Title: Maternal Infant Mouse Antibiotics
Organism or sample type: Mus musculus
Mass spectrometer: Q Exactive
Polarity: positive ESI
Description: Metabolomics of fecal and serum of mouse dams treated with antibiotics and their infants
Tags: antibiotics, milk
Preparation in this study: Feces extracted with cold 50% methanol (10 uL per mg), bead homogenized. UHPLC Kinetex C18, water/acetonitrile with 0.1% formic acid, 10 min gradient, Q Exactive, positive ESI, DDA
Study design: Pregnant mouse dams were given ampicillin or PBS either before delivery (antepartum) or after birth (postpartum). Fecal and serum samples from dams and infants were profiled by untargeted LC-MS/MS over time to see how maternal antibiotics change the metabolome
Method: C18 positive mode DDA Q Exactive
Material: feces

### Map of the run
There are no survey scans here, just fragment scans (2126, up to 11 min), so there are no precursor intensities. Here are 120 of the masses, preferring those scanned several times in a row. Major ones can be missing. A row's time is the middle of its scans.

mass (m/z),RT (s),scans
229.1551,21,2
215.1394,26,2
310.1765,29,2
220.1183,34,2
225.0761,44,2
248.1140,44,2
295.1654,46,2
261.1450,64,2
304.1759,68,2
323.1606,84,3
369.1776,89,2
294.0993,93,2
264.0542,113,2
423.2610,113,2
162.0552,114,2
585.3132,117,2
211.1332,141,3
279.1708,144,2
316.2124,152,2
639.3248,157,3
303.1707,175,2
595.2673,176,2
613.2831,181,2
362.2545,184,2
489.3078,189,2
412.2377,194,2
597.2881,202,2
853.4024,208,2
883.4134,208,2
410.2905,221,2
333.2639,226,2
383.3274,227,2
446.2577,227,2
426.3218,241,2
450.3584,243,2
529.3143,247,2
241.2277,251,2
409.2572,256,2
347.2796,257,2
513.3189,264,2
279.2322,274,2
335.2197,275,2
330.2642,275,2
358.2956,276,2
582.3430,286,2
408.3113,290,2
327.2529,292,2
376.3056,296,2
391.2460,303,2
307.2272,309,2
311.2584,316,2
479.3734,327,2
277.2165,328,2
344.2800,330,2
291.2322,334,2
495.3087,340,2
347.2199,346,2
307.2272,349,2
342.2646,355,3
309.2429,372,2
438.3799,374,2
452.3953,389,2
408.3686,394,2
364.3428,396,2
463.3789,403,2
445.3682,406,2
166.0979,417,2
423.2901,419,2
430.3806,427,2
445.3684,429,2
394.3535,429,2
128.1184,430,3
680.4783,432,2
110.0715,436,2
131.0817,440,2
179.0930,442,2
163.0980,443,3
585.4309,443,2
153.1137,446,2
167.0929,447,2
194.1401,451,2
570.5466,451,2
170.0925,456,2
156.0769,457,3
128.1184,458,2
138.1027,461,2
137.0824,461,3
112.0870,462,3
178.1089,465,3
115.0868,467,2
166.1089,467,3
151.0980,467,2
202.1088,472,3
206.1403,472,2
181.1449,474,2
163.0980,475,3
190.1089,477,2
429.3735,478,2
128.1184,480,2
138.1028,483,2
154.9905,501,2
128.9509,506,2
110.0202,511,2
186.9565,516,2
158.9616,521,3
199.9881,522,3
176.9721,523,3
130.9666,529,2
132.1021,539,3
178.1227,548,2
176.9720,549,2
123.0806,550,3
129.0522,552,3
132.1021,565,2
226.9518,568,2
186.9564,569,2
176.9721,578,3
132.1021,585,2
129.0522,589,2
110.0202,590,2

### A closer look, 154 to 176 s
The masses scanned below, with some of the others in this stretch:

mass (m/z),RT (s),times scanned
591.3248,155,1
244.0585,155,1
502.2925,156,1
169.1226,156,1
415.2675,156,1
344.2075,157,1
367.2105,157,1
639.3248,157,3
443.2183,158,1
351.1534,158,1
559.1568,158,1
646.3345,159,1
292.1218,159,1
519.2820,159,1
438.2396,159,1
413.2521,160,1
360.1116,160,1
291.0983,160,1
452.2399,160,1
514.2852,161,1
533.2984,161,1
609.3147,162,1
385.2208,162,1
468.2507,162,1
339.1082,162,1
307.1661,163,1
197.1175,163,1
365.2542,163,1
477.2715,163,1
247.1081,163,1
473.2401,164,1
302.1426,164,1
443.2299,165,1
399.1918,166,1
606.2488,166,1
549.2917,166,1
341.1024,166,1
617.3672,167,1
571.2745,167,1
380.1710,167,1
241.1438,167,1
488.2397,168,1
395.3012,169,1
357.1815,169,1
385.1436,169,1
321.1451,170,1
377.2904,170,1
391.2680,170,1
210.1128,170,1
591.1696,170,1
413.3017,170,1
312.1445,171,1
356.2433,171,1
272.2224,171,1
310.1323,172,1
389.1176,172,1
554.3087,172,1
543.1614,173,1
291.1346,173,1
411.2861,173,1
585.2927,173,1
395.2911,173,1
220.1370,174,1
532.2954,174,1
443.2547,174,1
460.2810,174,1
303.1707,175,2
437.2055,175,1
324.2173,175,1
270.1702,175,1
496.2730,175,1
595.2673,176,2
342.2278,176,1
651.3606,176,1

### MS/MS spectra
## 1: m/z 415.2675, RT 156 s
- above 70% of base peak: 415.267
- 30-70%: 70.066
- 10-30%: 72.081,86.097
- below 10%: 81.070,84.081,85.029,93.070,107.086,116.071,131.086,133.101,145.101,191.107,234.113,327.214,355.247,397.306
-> Losses from the precursor: C2H4O2 to 355.247. Fragments with one fitting formula: 145.101 C11H13+, 133.101 C10H13+, 131.086 C10H11+, 116.071 C5H10NO2+, 107.086 C8H11+, 93.070 C7H9+, 86.097 C5H12N+, 85.029 C4H5O2+, 84.081 C5H10N+, 81.070 C6H9+, 72.081 C4H10N+, 70.066 C4H8N+. No confident formula. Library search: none.

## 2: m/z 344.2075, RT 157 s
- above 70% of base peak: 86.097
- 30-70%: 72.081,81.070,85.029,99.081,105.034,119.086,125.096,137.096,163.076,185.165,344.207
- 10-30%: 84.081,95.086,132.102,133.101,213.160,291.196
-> Tentatively the lipid CAR 10:2;O2 (C17H29NO6, [M+H]+). This scan alone may not settle the call. (p = 0.66).
Peak assignments:
  344.207 C17H30NO6+ (precursor)
  163.076 C10H11O2+
  137.096 C9H13O+
  133.101 C10H13+
  132.102 C6H14NO2+
  125.096 C8H13O+
  119.086 C9H11+
  105.034 C7H5O+
  99.081 C6H11O+
  95.086 C7H11+
  86.097 C5H12N+
  85.029 C4H5O2+
  84.081 C5H10N+
  81.070 C6H9+
  72.081 C4H10N+

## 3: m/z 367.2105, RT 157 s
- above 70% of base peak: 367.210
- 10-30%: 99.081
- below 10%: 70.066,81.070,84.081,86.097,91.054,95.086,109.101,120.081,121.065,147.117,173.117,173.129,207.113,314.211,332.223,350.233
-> Fragments with one fitting formula: 173.129 C8H17N2O2+, 173.117 C9H17O3+, 147.117 C11H15+, 121.065 C8H9O+, 120.081 C8H10N+, 109.101 C8H13+, 99.081 C6H11O+, 95.086 C7H11+, 91.054 C7H7+, 86.097 C5H12N+, 84.081 C5H10N+, 81.070 C6H9+, 70.066 C4H8N+. No confident formula. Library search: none.

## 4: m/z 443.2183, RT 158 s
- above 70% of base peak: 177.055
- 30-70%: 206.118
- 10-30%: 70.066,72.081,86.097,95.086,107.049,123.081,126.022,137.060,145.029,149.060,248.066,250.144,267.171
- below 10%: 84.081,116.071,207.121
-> Ion formula probably C24H31N2O6+. (p = 0.86).
Peak assignments:
  267.171 C14H23N2O3+ (C10H8O3 lost)
  250.144 C14H20NO3+ (C10H11NO3 lost)
  206.118 C12H16NO2+
  177.055 C10H9O3+
  149.060 C9H9O2+
  145.029 C9H5O2+
  137.060 C8H9O2+
  123.081 C8H11O+
  116.071 C5H10NO2+
  107.049 C7H7O+
  95.086 C7H11+
  86.097 C5H12N+
  84.081 C5H10N+
  72.081 C4H10N+
  70.066 C4H8N+

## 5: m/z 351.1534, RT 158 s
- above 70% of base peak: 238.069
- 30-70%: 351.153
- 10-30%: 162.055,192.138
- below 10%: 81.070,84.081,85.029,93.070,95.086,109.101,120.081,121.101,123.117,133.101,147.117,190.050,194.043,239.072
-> Likely formula C15H24N2O6 ([M+Na]+, ion C15H24N2NaO6+). This ion alone may not settle the call. (p = 0.82).
Peak assignments:
  351.153 C15H24N2NaO6+ (precursor)
  238.069 C9H13NNaO5+ (C6H11NO lost)
  194.043 C7H9NNaO4+ (C8H15NO2 lost)
  192.138 C12H18NO+ (C3H6NNaO5 lost)
  190.050 C10H8NO3+
  162.055 C9H8NO2+
  147.117 C11H15+
  133.101 C10H13+
  123.117 C9H15+
  120.081 C8H10N+
  109.101 C8H13+
  95.086 C7H11+
  93.070 C7H9+
  81.070 C6H9+

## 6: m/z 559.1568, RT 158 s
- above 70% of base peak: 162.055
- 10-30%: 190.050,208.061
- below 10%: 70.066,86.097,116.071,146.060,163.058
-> Tentative formulas, best first: C18H33N4O12P2+, score 0.51; C26H27N2O12+, score 0.38. The first would be C18H32N4O12P2 as [M+H]+. If C18H33N4O12P2+: fragment formulas: 86.097 C5H12N+, 70.066 C4H8N+. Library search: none.

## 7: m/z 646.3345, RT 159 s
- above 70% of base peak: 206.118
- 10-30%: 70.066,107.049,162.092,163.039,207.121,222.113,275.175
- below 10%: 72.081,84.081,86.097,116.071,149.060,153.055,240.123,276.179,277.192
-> Fragments with one fitting formula: 153.055 C8H9O3+, 107.049 C7H7O+, 84.081 C5H10N+, 72.081 C4H10N+, 70.066 C4H8N+. Tentative formulas, best first: C33H48N3O10+, score 0.23. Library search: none.

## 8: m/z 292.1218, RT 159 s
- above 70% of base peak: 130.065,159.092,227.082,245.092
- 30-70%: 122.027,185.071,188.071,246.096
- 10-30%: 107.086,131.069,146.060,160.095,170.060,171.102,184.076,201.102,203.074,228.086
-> Fragments with one fitting formula: 171.102 C9H15O3+, 159.092 C10H11N2+, 130.065 C9H8N+, 107.086 C8H11+. No confident formula. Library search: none.

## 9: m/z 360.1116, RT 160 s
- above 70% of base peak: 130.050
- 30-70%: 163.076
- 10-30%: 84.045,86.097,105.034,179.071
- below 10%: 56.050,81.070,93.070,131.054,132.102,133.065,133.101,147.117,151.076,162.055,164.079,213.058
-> Likely formula C15H21NO7S ([M+H]+, ion C15H22NO7S+). (p = 0.77).
Peak assignments:
  213.058 C10H13O3S+ (C5H9NO4 lost)
  179.071 C10H11O3+ (C5H11NO4S lost)
  163.076 C10H11O2+ (C5H11NO5S lost)
  162.055 C9H8NO2+ (C6H14O5S lost)
  151.076 C9H11O2+
  147.117 C11H15+
  133.101 C10H13+
  133.065 C9H9O+
  132.102 C6H14NO2+
  130.050 C5H8NO3+
  105.034 C7H5O+
  93.070 C7H9+
  86.097 C5H12N+
  84.045 C4H6NO+
  81.070 C6H9+
  56.050 C3H6N+

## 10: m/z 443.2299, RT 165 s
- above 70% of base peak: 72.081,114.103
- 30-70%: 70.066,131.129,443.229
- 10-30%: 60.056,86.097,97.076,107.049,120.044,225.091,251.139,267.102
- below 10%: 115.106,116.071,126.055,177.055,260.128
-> Likely formula C23H30N4O5 ([M+H]+, ion C23H31N4O5+). This scan alone may not settle the call. (p = 0.91).
Peak assignments:
  443.229 C23H31N4O5+ (precursor)
  267.102 C17H15O3+ (C6H16N4O2 lost)
  260.128 C15H18NO3+ (C8H13N3O2 lost)
  251.139 C13H19N2O3+ (C10H12N2O2 lost)
  225.091 C15H13O2+
  177.055 C10H9O3+
  131.129 C5H15N4+
  126.055 C6H8NO2+
  120.044 C7H6NO+
  116.071 C5H10NO2+
  114.103 C5H12N3+
  107.049 C7H7O+
  97.076 C5H9N2+
  86.097 C5H12N+
  72.081 C4H10N+
  70.066 C4H8N+

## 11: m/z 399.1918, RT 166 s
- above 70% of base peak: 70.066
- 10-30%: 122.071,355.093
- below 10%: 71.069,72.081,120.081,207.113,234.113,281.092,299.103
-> Ion formula probably C22H27N2O5+. (p = 0.61).
Peak assignments:
  281.092 C16H13N2O3+ (C6H14O2 lost)
  234.113 C13H16NO3+ (C9H11NO2 lost)
  207.113 C11H15N2O2+ (C11H12O3 lost)
  120.081 C8H10N+
  70.066 C4H8N+

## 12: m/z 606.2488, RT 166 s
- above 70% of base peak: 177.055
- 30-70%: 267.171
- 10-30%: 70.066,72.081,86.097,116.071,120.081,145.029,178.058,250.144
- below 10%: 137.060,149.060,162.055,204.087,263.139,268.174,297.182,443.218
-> Fragments with one fitting formula: 137.060 C8H9O2+, 120.081 C8H10N+, 116.071 C5H10NO2+, 86.097 C5H12N+, 72.081 C4H10N+, 70.066 C4H8N+. No confident formula. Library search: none.

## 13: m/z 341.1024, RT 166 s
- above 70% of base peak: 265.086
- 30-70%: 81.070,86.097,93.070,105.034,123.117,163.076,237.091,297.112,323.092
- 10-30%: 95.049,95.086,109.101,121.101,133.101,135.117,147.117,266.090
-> Losses from the precursor: H2O to 323.092, CO2 to 297.112. Fragments with one fitting formula: 135.117 C10H15+, 133.101 C10H13+, 123.117 C9H15+, 109.101 C8H13+, 95.086 C7H11+, 95.049 C6H7O+, 93.070 C7H9+, 86.097 C5H12N+, 81.070 C6H9+. No confident formula. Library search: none.

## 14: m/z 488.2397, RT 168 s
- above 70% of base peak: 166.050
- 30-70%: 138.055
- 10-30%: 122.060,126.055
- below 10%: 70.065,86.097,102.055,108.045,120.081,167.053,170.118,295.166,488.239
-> Fragments with one fitting formula: 138.055 C7H8NO2+, 126.055 C6H8NO2+, 122.060 C7H8NO+, 120.081 C8H10N+, 108.045 C6H6NO+, 86.097 C5H12N+. Tentative formulas, best first: C25H34N3O7+, score 0.41. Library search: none.

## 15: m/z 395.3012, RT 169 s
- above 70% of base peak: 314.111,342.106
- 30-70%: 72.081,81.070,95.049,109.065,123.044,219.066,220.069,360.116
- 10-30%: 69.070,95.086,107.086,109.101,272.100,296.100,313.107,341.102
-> Fragments with one fitting formula: 123.044 C7H7O2+, 109.101 C8H13+, 109.065 C7H9O+, 107.086 C8H11+, 95.086 C7H11+, 95.049 C6H7O+, 81.070 C6H9+, 72.081 C4H10N+, 69.070 C5H9+. No confident formula. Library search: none.

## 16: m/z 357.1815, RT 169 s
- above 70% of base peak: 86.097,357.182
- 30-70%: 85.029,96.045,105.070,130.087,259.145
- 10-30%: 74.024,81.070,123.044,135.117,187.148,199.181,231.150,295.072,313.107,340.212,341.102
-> Tentative formulas, best first: C20H25N2O4+, score 0.53. The first would be C20H24N2O4 as [M+H]+. If C20H25N2O4+: fragment formulas: 259.145 C15H19N2O2+, 231.150 C14H19N2O+, 187.148 C14H19+, 135.117 C10H15+, 130.087 C6H12NO2+, 123.044 C7H7O2+, 105.070 C8H9+, 96.045 C5H6NO+, 86.097 C5H12N+, 85.029 C4H5O2+, 81.070 C6H9+, 74.024 C2H4NO2+. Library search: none.

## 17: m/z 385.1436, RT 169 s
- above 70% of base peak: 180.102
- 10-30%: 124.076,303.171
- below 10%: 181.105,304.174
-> Fragments with one fitting formula: 124.076 C7H10NO+. Tentative formulas, best first: C17H25N2O6S+, score 0.12. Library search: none.

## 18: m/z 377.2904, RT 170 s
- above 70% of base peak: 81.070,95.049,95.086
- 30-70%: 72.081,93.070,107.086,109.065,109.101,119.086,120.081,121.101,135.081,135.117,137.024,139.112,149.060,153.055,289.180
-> Fragments with one fitting formula: 153.055 C8H9O3+, 139.112 C9H15O+, 135.117 C10H15+, 135.081 C9H11O+, 120.081 C8H10N+, 119.086 C9H11+, 109.101 C8H13+, 109.065 C7H9O+, 107.086 C8H11+, 95.086 C7H11+, 95.049 C6H7O+, 93.070 C7H9+, 81.070 C6H9+, 72.081 C4H10N+. No confident formula. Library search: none.

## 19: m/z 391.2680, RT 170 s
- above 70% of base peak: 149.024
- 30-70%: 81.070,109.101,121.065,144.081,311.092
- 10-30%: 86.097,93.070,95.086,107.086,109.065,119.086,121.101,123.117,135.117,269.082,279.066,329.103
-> Fragments with one fitting formula: 144.081 C10H10N+, 135.117 C10H15+, 123.117 C9H15+, 121.065 C8H9O+, 119.086 C9H11+, 109.101 C8H13+, 109.065 C7H9O+, 107.086 C8H11+, 95.086 C7H11+, 93.070 C7H9+, 86.097 C5H12N+, 81.070 C6H9+. No confident formula. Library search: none.

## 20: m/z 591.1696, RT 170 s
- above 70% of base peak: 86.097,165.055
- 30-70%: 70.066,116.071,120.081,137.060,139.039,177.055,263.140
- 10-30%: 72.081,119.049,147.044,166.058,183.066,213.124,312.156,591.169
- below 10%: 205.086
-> Fragments with one fitting formula: 139.039 C7H7O3+, 137.060 C8H9O2+, 120.081 C8H10N+, 116.071 C5H10NO2+, 86.097 C5H12N+, 72.081 C4H10N+, 70.066 C4H8N+. No confident formula. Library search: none.

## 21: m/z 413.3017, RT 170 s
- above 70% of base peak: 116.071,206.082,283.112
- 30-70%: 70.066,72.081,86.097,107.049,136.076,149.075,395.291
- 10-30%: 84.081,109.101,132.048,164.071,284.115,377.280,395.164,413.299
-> Likely formula C22H40N2O5 ([M+H]+, ion C22H41N2O5+). (p = 0.75).
Peak assignments:
  413.299 C22H41N2O5+ (precursor)
  395.291 C22H39N2O4+ (H2O lost)
  377.280 C22H37N2O3+ (2 H2O lost)
  206.082 C11H12NO3+
  164.071 C9H10NO2+
  136.076 C8H10NO+
  116.071 C5H10NO2+
  109.101 C8H13+
  107.049 C7H7O+
  86.097 C5H12N+
  84.081 C5H10N+
  72.081 C4H10N+
  70.066 C4H8N+

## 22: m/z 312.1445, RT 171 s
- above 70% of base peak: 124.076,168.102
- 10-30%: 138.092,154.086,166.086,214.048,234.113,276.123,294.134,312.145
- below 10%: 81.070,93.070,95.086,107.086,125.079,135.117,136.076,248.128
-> Likely formula C15H21NO6 ([M+H]+, ion C15H22NO6+). This scan alone may not settle the call. (p = 0.76).
Peak assignments:
  312.145 C15H22NO6+ (precursor)
  294.134 C15H20NO5+ (H2O lost)
  276.123 C15H18NO4+ (2 H2O lost)
  248.128 C14H18NO3+ (CH2O2 + H2O lost)
  234.113 C13H16NO3+ (C2H6O3 lost)
  214.048 C9H10O6+•
  168.102 C9H14NO2+ (C6H8O4 lost)
  166.086 C9H12NO2+ (C6H10O4 lost)
  154.086 C8H12NO2+ (C7H10O4 lost)
  138.092 C8H12NO+ (C7H10O5 lost)
  136.076 C8H10NO+ (C7H12O5 lost)
  135.117 C10H15+ (C5H7NO6 lost)
  124.076 C7H10NO+ (C8H12O5 lost)
  107.086 C8H11+
  95.086 C7H11+
  93.070 C7H9+
  81.070 C6H9+

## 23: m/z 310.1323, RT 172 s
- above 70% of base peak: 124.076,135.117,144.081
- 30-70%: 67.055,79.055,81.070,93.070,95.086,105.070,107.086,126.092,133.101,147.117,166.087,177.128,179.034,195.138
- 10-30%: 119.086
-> Fragments with one fitting formula: 166.087 C9H12NO2+, 147.117 C11H15+, 144.081 C10H10N+, 135.117 C10H15+, 133.101 C10H13+, 126.092 C7H12NO+, 124.076 C7H10NO+, 119.086 C9H11+, 107.086 C8H11+, 105.070 C8H9+, 95.086 C7H11+, 93.070 C7H9+, 81.070 C6H9+, 79.055 C6H7+, 67.055 C5H7+. Tentative formulas, best first: C15H21ClN3O2+, score 0.10. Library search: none.

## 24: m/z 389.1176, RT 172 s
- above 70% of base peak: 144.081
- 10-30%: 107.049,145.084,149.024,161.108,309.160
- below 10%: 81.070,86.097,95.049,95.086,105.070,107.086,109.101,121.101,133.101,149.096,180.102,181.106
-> Likely formula C19H20N2O5S ([M+H]+, ion C19H21N2O5S+). (p = 0.88).
Peak assignments:
  309.160 C19H21N2O2+ (SO3 lost)
  181.106 C11H17S+
  180.102 C10H14NO2+
  161.108 C10H13N2+
  149.096 C10H13O+
  149.024 C8H5O3+
  144.081 C10H10N+
  133.101 C10H13+
  109.101 C8H13+
  107.086 C8H11+
  107.049 C7H7O+
  105.070 C8H9+
  95.086 C7H11+
  95.049 C6H7O+
  86.097 C5H12N+
  81.070 C6H9+
Possible structures for C19H20N2O5S [M+H]+ (probability):
  O=C(CCc1ccc(OS(=O)(=O)O)cc1)NCCc1c[nH]c2ccccc12 (in silico) (22%)
  other (78%)

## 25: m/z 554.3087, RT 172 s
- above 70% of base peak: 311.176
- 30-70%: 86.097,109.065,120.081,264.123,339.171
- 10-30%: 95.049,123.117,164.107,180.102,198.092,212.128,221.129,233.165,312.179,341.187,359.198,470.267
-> Fragments with one fitting formula: 164.107 C10H14NO+, 123.117 C9H15+, 120.081 C8H10N+, 109.065 C7H9O+, 95.049 C6H7O+, 86.097 C5H12N+. No confident formula. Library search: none.

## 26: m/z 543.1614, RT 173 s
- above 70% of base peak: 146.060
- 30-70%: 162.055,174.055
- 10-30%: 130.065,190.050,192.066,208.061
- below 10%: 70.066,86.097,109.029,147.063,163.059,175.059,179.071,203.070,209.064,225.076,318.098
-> Fragments with one fitting formula: 130.065 C9H8N+, 86.097 C5H12N+, 70.066 C4H8N+. Tentative formulas, best first: C26H27N2O11+, score 0.45. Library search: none.

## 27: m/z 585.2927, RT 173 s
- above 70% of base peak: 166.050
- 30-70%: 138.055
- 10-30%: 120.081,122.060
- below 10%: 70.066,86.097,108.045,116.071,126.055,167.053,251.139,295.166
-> Ion formula probably C30H41N4O8+. This ion alone may not settle the call. (p = 0.76).
Peak assignments:
  295.166 C15H23N2O4+
  166.050 C8H8NO3+
  138.055 C7H8NO2+
  126.055 C6H8NO2+
  122.060 C7H8NO+
  120.081 C8H10N+
  116.071 C5H10NO2+
  108.045 C6H6NO+
  86.097 C5H12N+
  70.066 C4H8N+

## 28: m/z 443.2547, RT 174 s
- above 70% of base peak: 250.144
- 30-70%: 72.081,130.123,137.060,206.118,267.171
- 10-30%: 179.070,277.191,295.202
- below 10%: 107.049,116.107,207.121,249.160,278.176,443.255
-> Likely formula C25H34N2O5 ([M+H]+, ion C25H35N2O5+). (p = 0.82).
Peak assignments:
  443.255 C25H35N2O5+ (precursor)
  295.202 C16H27N2O3+ (C9H8O2 lost)
  278.176 C16H24NO3+ (C9H11NO2 lost)
  277.191 C16H25N2O2+ (C9H10O3 lost)
  267.171 C14H23N2O3+ (C11H12O2 lost)
  250.144 C14H20NO3+ (C11H15NO2 lost)
  249.160 C14H21N2O2+ (C11H14O3 lost)
  206.118 C12H16NO2+
  179.070 C10H11O3+
  137.060 C8H9O2+
  130.123 C7H16NO+
  107.049 C7H7O+
  72.081 C4H10N+

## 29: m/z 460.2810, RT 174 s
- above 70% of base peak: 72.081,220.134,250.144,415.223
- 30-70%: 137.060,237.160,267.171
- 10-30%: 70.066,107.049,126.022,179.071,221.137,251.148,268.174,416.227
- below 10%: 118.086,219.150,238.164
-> Comes out with scan 28, and the two masses fit one molecule, C25H34N2O5, as [M+H]+ there and [M+NH4]+ here. That would make the ion C25H38N3O5+.
Peak assignments:
  415.223 C23H31N2O5+ (C2H7N lost)
  267.171 C14H23N2O3+ (C11H15NO2 lost)
  250.144 C14H20NO3+
  237.160 C13H21N2O2+
  220.134 C13H18NO2+
  219.150 C13H19N2O+
  179.071 C10H11O3+
  137.060 C8H9O2+
  118.086 C5H12NO2+
  107.049 C7H7O+
  72.081 C4H10N+
  70.066 C4H8N+

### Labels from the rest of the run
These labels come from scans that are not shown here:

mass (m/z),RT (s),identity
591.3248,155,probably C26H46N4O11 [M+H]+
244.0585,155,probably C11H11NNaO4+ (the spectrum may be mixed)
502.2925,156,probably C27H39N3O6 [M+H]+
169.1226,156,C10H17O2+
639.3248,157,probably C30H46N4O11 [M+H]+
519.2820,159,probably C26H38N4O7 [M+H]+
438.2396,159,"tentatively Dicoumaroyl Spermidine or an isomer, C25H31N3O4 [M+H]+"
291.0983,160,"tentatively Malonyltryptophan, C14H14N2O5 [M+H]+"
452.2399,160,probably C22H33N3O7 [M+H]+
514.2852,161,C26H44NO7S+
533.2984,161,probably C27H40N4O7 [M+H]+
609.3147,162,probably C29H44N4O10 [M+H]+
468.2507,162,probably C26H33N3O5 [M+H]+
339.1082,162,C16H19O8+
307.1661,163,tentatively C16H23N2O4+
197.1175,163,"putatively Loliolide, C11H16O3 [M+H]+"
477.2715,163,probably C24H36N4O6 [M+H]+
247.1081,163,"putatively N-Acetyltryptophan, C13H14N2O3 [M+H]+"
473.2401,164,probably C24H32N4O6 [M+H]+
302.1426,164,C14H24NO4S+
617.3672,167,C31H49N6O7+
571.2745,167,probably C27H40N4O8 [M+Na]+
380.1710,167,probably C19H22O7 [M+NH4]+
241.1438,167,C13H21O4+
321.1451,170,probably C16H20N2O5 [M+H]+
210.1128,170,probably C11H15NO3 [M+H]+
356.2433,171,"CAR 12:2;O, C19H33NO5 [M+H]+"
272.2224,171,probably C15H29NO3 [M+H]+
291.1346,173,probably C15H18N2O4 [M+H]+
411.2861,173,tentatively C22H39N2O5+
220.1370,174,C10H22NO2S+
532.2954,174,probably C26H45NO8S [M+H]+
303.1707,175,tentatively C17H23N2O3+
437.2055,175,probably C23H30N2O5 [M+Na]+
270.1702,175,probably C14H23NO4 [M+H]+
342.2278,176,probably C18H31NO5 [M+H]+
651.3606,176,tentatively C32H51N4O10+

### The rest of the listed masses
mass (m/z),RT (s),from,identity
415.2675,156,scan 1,unknown
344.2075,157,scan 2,"tentatively CAR 10:2;O2, C17H29NO6 [M+H]+"
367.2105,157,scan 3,unknown
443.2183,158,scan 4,tentatively C24H31N2O6+
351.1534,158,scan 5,probably C15H24N2O6 [M+Na]+
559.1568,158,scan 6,unknown
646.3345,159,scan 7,unknown
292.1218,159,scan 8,unknown
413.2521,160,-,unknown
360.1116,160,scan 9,probably C15H21NO7S [M+H]+
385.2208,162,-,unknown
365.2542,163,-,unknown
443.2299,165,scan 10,probably C23H30N4O5 [M+H]+
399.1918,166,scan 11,tentatively C22H27N2O5+
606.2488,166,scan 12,unknown
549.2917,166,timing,probably [M+H]+ of the molecule that gives 571.2745 (C27H40N4O8)
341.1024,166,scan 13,unknown
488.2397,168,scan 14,unknown
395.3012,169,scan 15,unknown
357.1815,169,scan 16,unknown
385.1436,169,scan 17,unknown
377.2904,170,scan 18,unknown
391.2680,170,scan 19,unknown
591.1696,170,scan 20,unknown
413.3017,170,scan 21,probably C22H40N2O5 [M+H]+
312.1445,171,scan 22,probably C15H21NO6 [M+H]+
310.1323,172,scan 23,unknown
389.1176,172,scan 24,probably C19H20N2O5S [M+H]+
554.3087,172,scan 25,unknown
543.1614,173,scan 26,unknown
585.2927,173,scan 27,tentatively C30H41N4O8+
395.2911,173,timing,probably [M+H-H2O]+ of the molecule that gives 413.3017 (C22H40N2O5)
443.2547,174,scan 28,probably C25H34N2O5 [M+H]+
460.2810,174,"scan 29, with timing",probably [M+NH4]+ of the molecule that gives 443.2547 (C25H34N2O5)
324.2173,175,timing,probably [M+H-H2O]+ of the molecule that gives 342.2278 (C18H31NO5)
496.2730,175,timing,probably [M+H-2H2O]+ of the molecule that gives 532.2954 (C26H45NO8S)
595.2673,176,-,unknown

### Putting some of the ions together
- At 167 s, 2 masses probably come from one molecule, C27H40N4O8: 571.2745 [M+Na]+ and 549.2917 [M+H]+.
- At 170 s, 2 masses probably come from one molecule, C22H40N2O5: 413.3017 [M+H]+ and 395.2911 [M+H-H2O]+.
- At 174 s, 2 masses probably come from one molecule, C26H45NO8S: 532.2954 [M+H]+ and 496.2730 [M+H-2H2O]+.
- At 174 s, 2 masses probably come from one molecule, C25H34N2O5: 443.2547 [M+H]+ and 460.2810 [M+NH4]+.
- At 176 s, 2 masses probably come from one molecule, C18H31NO5: 342.2278 [M+H]+ and 324.2173 [M+H-H2O]+.